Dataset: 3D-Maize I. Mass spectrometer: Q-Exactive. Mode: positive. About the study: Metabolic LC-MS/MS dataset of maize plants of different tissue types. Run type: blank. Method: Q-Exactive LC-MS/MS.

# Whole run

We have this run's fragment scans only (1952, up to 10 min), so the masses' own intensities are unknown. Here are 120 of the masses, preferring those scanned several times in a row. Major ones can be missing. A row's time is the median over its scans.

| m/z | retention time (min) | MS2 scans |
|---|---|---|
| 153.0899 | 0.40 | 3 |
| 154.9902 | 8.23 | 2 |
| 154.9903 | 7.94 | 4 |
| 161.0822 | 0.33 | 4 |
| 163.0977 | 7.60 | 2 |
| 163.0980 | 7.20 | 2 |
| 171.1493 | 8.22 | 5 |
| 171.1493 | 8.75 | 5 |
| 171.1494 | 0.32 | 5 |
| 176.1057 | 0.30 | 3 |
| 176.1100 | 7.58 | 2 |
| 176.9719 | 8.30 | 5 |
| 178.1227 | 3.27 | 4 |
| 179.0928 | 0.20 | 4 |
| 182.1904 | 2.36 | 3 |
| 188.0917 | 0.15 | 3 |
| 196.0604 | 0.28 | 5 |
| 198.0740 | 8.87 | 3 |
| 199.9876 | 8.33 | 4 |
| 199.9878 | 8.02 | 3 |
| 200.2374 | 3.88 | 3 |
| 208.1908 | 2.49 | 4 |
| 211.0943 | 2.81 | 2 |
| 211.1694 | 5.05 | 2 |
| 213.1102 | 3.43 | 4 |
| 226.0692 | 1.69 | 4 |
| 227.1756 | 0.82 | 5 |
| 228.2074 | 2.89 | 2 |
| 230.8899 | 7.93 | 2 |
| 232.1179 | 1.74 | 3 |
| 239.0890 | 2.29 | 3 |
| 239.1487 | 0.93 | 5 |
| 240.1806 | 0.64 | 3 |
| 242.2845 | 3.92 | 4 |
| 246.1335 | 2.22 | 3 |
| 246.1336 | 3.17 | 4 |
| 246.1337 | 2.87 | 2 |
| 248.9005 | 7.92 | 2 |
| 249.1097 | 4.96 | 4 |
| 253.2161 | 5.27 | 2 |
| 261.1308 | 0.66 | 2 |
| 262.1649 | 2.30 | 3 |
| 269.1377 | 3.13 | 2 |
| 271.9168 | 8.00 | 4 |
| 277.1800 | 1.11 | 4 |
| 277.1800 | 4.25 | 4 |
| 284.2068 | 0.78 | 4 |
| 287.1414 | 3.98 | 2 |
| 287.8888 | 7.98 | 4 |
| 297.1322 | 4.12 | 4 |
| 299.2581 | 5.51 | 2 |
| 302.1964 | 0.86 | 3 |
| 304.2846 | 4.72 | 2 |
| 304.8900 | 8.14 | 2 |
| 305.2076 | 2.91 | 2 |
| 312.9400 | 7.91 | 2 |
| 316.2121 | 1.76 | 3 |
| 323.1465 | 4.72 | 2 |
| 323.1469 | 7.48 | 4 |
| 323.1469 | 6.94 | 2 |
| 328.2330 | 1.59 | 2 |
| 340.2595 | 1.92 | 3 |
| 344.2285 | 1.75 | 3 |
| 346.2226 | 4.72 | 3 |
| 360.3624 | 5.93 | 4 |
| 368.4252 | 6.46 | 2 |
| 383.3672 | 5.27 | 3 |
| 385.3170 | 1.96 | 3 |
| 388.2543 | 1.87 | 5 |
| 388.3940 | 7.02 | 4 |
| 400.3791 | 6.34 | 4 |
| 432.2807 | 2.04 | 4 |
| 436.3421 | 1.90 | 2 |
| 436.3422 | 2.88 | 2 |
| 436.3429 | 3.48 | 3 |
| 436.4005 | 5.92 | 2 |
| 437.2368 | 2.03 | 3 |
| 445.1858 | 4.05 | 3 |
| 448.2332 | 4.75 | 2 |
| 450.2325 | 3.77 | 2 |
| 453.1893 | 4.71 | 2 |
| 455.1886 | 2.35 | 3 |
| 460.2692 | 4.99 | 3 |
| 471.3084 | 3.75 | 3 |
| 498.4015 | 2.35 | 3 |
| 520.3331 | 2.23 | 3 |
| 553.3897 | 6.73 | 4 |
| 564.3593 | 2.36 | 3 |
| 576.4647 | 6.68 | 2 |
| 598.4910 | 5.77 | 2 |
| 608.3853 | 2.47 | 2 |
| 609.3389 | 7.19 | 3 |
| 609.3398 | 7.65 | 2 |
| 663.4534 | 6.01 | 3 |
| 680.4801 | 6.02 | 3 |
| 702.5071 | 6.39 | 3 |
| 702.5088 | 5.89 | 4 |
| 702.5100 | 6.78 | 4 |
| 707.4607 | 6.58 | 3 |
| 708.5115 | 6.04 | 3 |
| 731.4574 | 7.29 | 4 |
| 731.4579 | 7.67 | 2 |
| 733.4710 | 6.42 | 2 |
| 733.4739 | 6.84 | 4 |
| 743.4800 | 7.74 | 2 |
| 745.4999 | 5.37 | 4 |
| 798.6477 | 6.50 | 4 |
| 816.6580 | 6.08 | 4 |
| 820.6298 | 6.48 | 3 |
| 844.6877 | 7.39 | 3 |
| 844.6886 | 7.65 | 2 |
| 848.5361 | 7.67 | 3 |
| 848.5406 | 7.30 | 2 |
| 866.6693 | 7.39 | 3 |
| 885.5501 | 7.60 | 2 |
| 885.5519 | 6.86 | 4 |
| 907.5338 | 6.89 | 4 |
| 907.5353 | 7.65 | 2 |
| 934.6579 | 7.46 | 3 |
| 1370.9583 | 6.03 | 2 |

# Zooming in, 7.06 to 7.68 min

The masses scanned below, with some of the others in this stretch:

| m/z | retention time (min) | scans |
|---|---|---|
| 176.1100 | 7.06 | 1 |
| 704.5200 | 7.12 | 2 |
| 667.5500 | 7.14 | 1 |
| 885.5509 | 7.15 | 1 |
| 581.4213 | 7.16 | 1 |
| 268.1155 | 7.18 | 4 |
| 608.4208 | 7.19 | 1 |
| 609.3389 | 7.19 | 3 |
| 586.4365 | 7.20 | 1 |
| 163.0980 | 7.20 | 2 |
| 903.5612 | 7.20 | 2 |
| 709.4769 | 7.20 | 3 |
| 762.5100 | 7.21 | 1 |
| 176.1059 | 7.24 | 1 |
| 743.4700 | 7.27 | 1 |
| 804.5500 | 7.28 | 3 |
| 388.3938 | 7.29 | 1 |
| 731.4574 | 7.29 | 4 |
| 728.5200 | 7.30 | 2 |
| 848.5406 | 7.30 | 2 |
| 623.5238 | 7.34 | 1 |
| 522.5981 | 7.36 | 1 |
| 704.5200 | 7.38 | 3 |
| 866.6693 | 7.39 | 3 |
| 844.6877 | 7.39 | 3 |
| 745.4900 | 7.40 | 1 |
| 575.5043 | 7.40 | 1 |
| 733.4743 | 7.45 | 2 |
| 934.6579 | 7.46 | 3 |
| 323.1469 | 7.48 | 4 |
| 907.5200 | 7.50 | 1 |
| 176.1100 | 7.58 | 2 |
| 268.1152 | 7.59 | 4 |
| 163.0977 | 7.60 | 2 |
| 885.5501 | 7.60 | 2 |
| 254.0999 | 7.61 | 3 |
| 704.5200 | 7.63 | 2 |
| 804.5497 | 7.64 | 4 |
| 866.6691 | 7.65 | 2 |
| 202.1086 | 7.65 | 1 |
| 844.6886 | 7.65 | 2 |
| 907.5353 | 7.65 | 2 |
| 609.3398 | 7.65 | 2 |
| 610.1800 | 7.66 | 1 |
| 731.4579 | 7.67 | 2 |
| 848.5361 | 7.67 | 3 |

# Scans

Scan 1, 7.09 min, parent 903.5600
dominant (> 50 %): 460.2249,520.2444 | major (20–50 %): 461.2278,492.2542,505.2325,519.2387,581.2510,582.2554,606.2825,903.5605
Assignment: C55H75N4O7+; most likely C55H74N4O7 as [M+H]+. No structure assigned. Class: Tetrapyrroles and derivatives. This scan alone may not settle the call.
Structure candidates for C55H74N4O7 [M+H]+, most likely first: C=Cc1c(C)c2cc3nc(c4c5nc(cc6[nH]c(cc1[nH]2)c(C)c6CC)C(C)=C5C(=O)OC4(O)C(=O)OC)C(CCC(=O)OCC=C(C)CCCC(C)CCCC(C)CCCC(C)C)C3C 0.15; C=Cc1c(C)c2cc3nc(c4c5nc(cc6[nH]c(cc1[nH]2)c(C)c6CC)C(C)=C5C1(O)OOC41C(=O)OC)C(CCC(=O)OCC=C(C)CCCC(C)CCCC(C)CCCC(C)C)C3C 0.03; something else 0.82
Peaks: 460.2249: C27H30N3O4+; 492.2542: C33H34NO3+; 520.2444: C29H34N3O6+; 903.5605: C55H75N4O7+ (precursor)

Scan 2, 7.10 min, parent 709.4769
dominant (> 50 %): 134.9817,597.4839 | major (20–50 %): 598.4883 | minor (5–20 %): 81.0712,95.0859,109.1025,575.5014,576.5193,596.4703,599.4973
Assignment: C38H71NaO8P+; most likely C38H71O8P as [M+Na]+. No structure assigned. Class: Glycerophospholipids. This scan alone may not settle the call.
Structure candidates for C38H71O8P [M+Na]+, most likely first: CCCCCC=CCC=CCCCCCCCC(=O)OC(COC(=O)CCCCCCCCCCCCCCC)COP(=O)(O)OC 0.16; CCCCCCC=CCC=CCCCCCCCC(=O)OC(COC(=O)CCCCCCCCCCCCCC)COP(=O)(O)OC 0.04; CCCCC=CCC=CCCCCCCCC(=O)OC(COC(=O)CCCCCCCCCCCCCCCC)COP(=O)(O)OC 0.03; CCCCCC=CCC=CCCCCCCCCCC(=O)OC(COC(=O)CCCCCCCCCCCCC)COP(=O)(O)OC 0.03; CCCCCC=CCC=CCCCCCCCC(=O)OCC(COP(=O)(O)OC)OC(=O)CCCCCCCCCCCCCCC (in silico) 0.03; something else 0.71
Peaks: 95.0859: C7H11+; 134.9817: CH5NaO4P+; 575.5014: C35H68NaO4+ (loss of C3H3O4P)

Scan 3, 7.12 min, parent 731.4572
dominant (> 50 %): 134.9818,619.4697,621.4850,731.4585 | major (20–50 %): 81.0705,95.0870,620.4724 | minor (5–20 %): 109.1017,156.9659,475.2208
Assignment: Low-mass fragments fit 109.1017 C8H13+, 81.0705 C6H9+. No confident formula. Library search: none.

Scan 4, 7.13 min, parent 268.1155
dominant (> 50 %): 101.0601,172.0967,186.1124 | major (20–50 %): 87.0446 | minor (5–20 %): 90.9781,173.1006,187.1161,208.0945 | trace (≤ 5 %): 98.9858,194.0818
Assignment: C11H19NNaO5+; most likely C11H19NO5 as [M+Na]+. No structure assigned. Class: Carboxylic acids and derivatives. Another ion of the same compound would help confirm this.
Peaks: 87.0446: C4H7O2+ (loss of C7H12NNaO3); 101.0601: C5H9O2+ (loss of C6H10NNaO3); 172.0967: C8H14NO3+ (loss of C3H5NaO2); 186.1124: C9H16NO3+ (loss of C2H3NaO2); 194.0818: C10H12NO3+; 208.0945: C9H15NNaO3+ (loss of C2H4O2)

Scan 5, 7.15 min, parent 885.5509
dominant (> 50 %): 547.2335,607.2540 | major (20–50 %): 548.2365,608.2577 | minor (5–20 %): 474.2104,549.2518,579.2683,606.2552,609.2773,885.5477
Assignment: Ion formula probably C55H73N4O6+. This scan alone may not settle the call.

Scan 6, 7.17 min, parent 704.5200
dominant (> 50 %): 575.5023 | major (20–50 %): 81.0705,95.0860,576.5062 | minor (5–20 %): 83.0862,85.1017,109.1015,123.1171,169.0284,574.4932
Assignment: Composition C38H75NO8P+; not identified further. Class: Glycerophospholipids.
Peaks: 81.0705: C6H9+; 83.0862: C6H11+; 85.1017: C6H13+; 95.0860: C7H11+; 109.1015: C8H13+; 123.1171: C9H15+

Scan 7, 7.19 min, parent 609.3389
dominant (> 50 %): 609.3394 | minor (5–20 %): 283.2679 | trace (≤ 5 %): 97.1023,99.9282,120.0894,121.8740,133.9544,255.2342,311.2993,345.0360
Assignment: Ion formula probably C34H50NaO8+. This scan alone may not settle the call.

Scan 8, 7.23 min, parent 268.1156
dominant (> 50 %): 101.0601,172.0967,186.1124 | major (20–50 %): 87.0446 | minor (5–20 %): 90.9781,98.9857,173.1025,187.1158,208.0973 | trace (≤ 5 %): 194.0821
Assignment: C11H19NNaO5+; most likely C11H19NO5 as [M+Na]+. No structure assigned. Class: Carboxylic acids and derivatives. Another ion of the same compound would help confirm this.
Peaks: 87.0446: C4H7O2+ (loss of C7H12NNaO3); 101.0601: C5H9O2+ (loss of C6H10NNaO3); 172.0967: C8H14NO3+ (loss of C3H5NaO2); 186.1124: C9H16NO3+ (loss of C2H3NaO2); 208.0973: C11H14NO3+

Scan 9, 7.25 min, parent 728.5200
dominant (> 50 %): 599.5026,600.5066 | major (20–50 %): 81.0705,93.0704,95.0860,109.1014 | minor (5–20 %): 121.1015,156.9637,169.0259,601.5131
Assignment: [M+NH4]+ of C40H71O8P; probably CCCCCC=CCC=CCCCCCCCC(=O)OCC(COP(=O)(O)OC)OC(=O)CCCCCCCC=CCC=CCCCCC or a near isomer.
Peaks: 81.0705: C6H9+; 93.0704: C7H9+; 95.0860: C7H11+; 109.1014: C8H13+; 121.1015: C9H13+; 169.0259: C4H10O5P+; 599.5026: C39H67O4+

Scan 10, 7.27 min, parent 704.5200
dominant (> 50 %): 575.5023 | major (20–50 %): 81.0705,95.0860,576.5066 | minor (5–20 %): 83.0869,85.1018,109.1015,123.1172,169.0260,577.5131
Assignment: Composition C38H75NO8P+; not identified further. Class: Glycerophospholipids.
Peaks: 81.0705: C6H9+; 85.1018: C6H13+; 95.0860: C7H11+; 109.1015: C8H13+; 123.1172: C9H15+; 169.0260: C4H10O5P+

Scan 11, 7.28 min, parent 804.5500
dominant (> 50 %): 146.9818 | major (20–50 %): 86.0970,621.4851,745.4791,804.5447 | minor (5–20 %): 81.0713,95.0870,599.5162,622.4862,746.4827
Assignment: Tentatively the lipid PC 36:4 (C44H80NO8P, [M+Na]+).
Peaks: 86.0970: C5H12N+; 146.9818: C2H5NaO4P+; 745.4791: C41H71NaO8P+ (loss of C3H9N); 804.5447: C44H80NNaO8P+ (precursor)

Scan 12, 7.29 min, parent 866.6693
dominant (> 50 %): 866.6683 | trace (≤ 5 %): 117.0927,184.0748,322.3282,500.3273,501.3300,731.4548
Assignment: Ion formula probably C48H93NNaO10+. This scan alone may not settle the call.

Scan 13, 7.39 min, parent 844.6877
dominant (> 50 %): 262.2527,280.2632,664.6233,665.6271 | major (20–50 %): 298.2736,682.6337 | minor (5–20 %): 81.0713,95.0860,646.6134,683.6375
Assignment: Tentatively the lipid HexCer 42:1;O4 (C48H93NO10, [M+H]+).
Peaks: 95.0860: C7H11+; 262.2527: C18H32N+; 280.2632: C18H34NO+; 646.6134: C42H80NO3+ (loss of C6H14O7); 664.6233: C42H82NO4+ (loss of C6H12O6); 665.6271: C46H81O2+; 682.6337: C42H84NO5+ (loss of C6H10O5); 683.6375: C46H83O3+

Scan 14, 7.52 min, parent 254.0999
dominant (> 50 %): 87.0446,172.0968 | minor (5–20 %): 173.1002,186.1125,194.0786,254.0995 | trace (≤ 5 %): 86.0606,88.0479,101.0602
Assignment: [M+Na]+ of C10H17NO5; best candidate, uncertain: 2-[acetyl(2-acetyloxyethyl)amino]ethyl acetate, CC(=O)OCCN(CCOC(C)=O)C(C)=O. Class: Carboxylic acids and derivatives.
Structure candidates for C10H17NO5 [M+Na]+, most likely first: 2-[acetyl(2-acetyloxyethyl)amino]ethyl acetate, CC(=O)OCCN(CCOC(C)=O)C(C)=O 0.65; something else 0.35
Peaks: 87.0446: C4H7O2+ (loss of C6H10NNaO3); 101.0602: C5H9O2+ (loss of C5H8NNaO3); 172.0968: C8H14NO3+ (loss of C2H3NaO2); 186.1125: C9H16NO3+ (loss of CHNaO2); 194.0786: C8H13NNaO3+ (loss of C2H4O2); 254.0995: C10H17NNaO5+ (precursor)

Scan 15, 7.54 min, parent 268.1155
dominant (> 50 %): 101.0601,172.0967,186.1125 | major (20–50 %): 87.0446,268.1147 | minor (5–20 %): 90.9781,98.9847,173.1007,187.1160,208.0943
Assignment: C11H19NNaO5+; most likely C11H19NO5 as [M+Na]+. No structure assigned. Class: Carboxylic acids and derivatives. Another ion of the same compound would help confirm this.
Peaks: 87.0446: C4H7O2+ (loss of C7H12NNaO3); 101.0601: C5H9O2+ (loss of C6H10NNaO3); 172.0967: C8H14NO3+ (loss of C3H5NaO2); 186.1125: C9H16NO3+ (loss of C2H3NaO2); 208.0943: C9H15NNaO3+ (loss of C2H4O2); 268.1147: C11H19NNaO5+ (precursor)

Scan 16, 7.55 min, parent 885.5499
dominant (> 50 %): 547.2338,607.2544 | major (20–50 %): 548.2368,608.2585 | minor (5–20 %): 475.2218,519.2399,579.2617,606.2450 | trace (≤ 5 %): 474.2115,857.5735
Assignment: C55H73N4O6+; most likely C55H72N4O6 as [M+H]+. No structure assigned. Class: Tetrapyrroles and derivatives.
Peaks: 519.2399: C32H31N4O3+; 547.2338: C33H31N4O4+; 579.2617: C34H35N4O5+; 607.2544: C35H35N4O6+

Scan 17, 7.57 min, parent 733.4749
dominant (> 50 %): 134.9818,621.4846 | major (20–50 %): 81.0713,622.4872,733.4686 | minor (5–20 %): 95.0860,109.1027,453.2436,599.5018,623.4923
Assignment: Tentatively CCCCCC=CCC=CCCCCCCCC(=O)OCC(COP(=O)(O)OC)OC(=O)CCCCCCCC=CCC=CCCCCC or a related isomer (C40H71O8P, [M+Na]+). This scan alone may not settle the call.
Peaks: 95.0860: C7H11+; 134.9818: CH5NaO4P+; 599.5018: C37H68NaO4+ (loss of C3H3O4P)

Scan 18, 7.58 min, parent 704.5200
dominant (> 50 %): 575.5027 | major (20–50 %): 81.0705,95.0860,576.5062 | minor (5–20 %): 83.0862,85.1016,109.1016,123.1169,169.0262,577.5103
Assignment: C38H75NO8P+; most likely C38H71O8P as [M+NH4]+. No structure assigned. Class: Glycerophospholipids.
Peaks: 81.0705: C6H9+; 83.0862: C6H11+; 85.1016: C6H13+; 95.0860: C7H11+; 109.1016: C8H13+; 123.1169: C9H15+; 169.0262: C4H10O5P+; 575.5027: C37H67O4+

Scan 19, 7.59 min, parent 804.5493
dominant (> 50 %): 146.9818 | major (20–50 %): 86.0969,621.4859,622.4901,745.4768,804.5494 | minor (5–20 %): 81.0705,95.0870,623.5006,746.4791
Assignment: Tentatively the lipid PC 36:4 (C44H80NO8P, [M+Na]+).
Peaks: 81.0705: C6H9+; 86.0969: C5H12N+; 146.9818: C2H5NaO4P+; 804.5494: C44H80NNaO8P+ (precursor)

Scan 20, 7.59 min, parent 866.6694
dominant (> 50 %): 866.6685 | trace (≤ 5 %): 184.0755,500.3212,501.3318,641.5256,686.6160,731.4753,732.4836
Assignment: C48H93NNaO10+; most likely C48H93NO10 as [M+Na]+. No structure assigned. This scan alone may not settle the call.
Peaks: 184.0755: C12H10NO+; 501.3318: C26H47NO8+•; 866.6685: C48H93NNaO10+ (precursor)

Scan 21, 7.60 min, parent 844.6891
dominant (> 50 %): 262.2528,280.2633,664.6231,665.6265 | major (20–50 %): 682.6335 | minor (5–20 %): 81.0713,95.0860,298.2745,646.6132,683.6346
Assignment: Elutes with scan 20, and the two masses fit one molecule, C48H93NO10, as [M+Na]+ there and [M+H]+ here. Tentatively the lipid HexCer 42:1;O4 (C48H93NO10, [M+H]+).
Peaks: 95.0860: C7H11+; 262.2528: C18H32N+; 280.2633: C18H34NO+; 298.2745: C18H36NO2+; 646.6132: C42H80NO3+ (loss of C6H14O7); 664.6231: C42H82NO4+ (loss of C6H12O6); 665.6265: C46H81O2+; 682.6335: C42H84NO5+ (loss of C6H10O5); 683.6346: C46H83O3+

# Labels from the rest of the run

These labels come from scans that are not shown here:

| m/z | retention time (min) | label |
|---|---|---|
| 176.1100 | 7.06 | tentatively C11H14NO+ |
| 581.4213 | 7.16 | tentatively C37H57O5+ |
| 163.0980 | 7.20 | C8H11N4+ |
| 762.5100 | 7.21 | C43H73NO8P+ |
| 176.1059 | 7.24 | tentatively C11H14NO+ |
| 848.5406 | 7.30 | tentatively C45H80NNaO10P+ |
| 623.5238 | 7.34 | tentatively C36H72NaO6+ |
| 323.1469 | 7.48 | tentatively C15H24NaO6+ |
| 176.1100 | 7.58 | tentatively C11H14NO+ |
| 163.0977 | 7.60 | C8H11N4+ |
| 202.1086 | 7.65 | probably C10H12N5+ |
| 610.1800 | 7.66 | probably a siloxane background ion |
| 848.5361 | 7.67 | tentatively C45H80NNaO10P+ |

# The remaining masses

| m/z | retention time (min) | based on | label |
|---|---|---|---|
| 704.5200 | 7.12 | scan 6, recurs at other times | C38H75NO8P+ (perhaps background, or a peak's tail) |
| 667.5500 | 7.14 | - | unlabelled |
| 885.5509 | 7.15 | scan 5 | tentatively C55H73N4O6+ |
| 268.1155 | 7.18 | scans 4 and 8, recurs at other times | probably C11H19NO5 [M+Na]+ (perhaps background, or a peak's tail) |
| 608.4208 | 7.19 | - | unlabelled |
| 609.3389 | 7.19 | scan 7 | tentatively C34H50NaO8+ |
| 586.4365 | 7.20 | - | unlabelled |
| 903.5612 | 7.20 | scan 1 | probably C55H74N4O7 [M+H]+ |
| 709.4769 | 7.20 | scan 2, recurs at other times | probably C38H71O8P [M+Na]+ (perhaps background, or a peak's tail) |
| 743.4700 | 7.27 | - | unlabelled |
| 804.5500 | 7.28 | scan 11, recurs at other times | tentatively PC 36:4, C44H80NO8P [M+Na]+ (perhaps background, or a peak's tail) |
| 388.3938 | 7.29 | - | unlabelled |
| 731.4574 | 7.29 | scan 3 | unlabelled |
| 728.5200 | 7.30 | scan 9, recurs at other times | likely CCCCCC=CCC=CCCCCCCCC(=O)OCC(COP(=O)(O)OC)OC(=O)CCCCCCCC=CCC=CCCCCC or an isomer, C40H71O8P [M+NH4]+ (perhaps background, or a peak's tail) |
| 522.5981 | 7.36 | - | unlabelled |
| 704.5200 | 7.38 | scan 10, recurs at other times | C38H75NO8P+ (perhaps background, or a peak's tail) |
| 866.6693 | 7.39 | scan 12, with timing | probably [M+Na]+ of the molecule that gives 844.6877 (tentatively HexCer 42:1;O4) |
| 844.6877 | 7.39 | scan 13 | tentatively HexCer 42:1;O4, C48H93NO10 [M+H]+ |
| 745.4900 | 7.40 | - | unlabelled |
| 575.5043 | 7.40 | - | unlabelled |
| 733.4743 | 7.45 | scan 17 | tentatively CCCCCC=CCC=CCCCCCCCC(=O)OCC(COP(=O)(O)OC)OC(=O)CCCCCCCC=CCC=CCCCCC or an isomer, C40H71O8P [M+Na]+ |
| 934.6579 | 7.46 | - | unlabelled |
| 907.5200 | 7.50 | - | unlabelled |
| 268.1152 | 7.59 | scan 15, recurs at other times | probably C11H19NO5 [M+Na]+ (perhaps background, or a peak's tail) |
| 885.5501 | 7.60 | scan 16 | probably C55H72N4O6 [M+H]+ |
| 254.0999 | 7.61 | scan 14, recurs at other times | tentatively 2-[acetyl(2-acetyloxyethyl)amino]ethyl acetate, C10H17NO5 [M+Na]+, usually a lab contaminant (perhaps background, or a peak's tail) |
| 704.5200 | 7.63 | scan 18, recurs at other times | probably C38H71O8P [M+NH4]+ (perhaps background, or a peak's tail) |
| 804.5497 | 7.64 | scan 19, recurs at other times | tentatively PC 36:4, C44H80NO8P [M+Na]+ (perhaps background, or a peak's tail) |
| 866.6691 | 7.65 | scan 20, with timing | probably [M+Na]+ of the molecule that gives 844.6886 (tentatively HexCer 42:1;O4) |
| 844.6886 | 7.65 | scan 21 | tentatively HexCer 42:1;O4, C48H93NO10 [M+H]+ |
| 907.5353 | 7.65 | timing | probably [M+Na]+ of the molecule that gives 885.5501 (C55H72N4O6) |
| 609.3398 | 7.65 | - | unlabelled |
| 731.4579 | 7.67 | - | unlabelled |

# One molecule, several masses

- At 7.39 min, 2 masses probably come from one molecule, tentatively HexCer 42:1;O4 (C48H93NO10): 844.6877 [M+H]+ and 866.6693 [M+Na]+.
- At 7.60 min, 2 masses probably come from one molecule, C55H72N4O6: 885.5501 [M+H]+ and 907.5353 [M+Na]+.
- At 7.65 min, 2 masses probably come from one molecule, tentatively HexCer 42:1;O4 (C48H93NO10): 844.6886 [M+H]+ and 866.6691 [M+Na]+.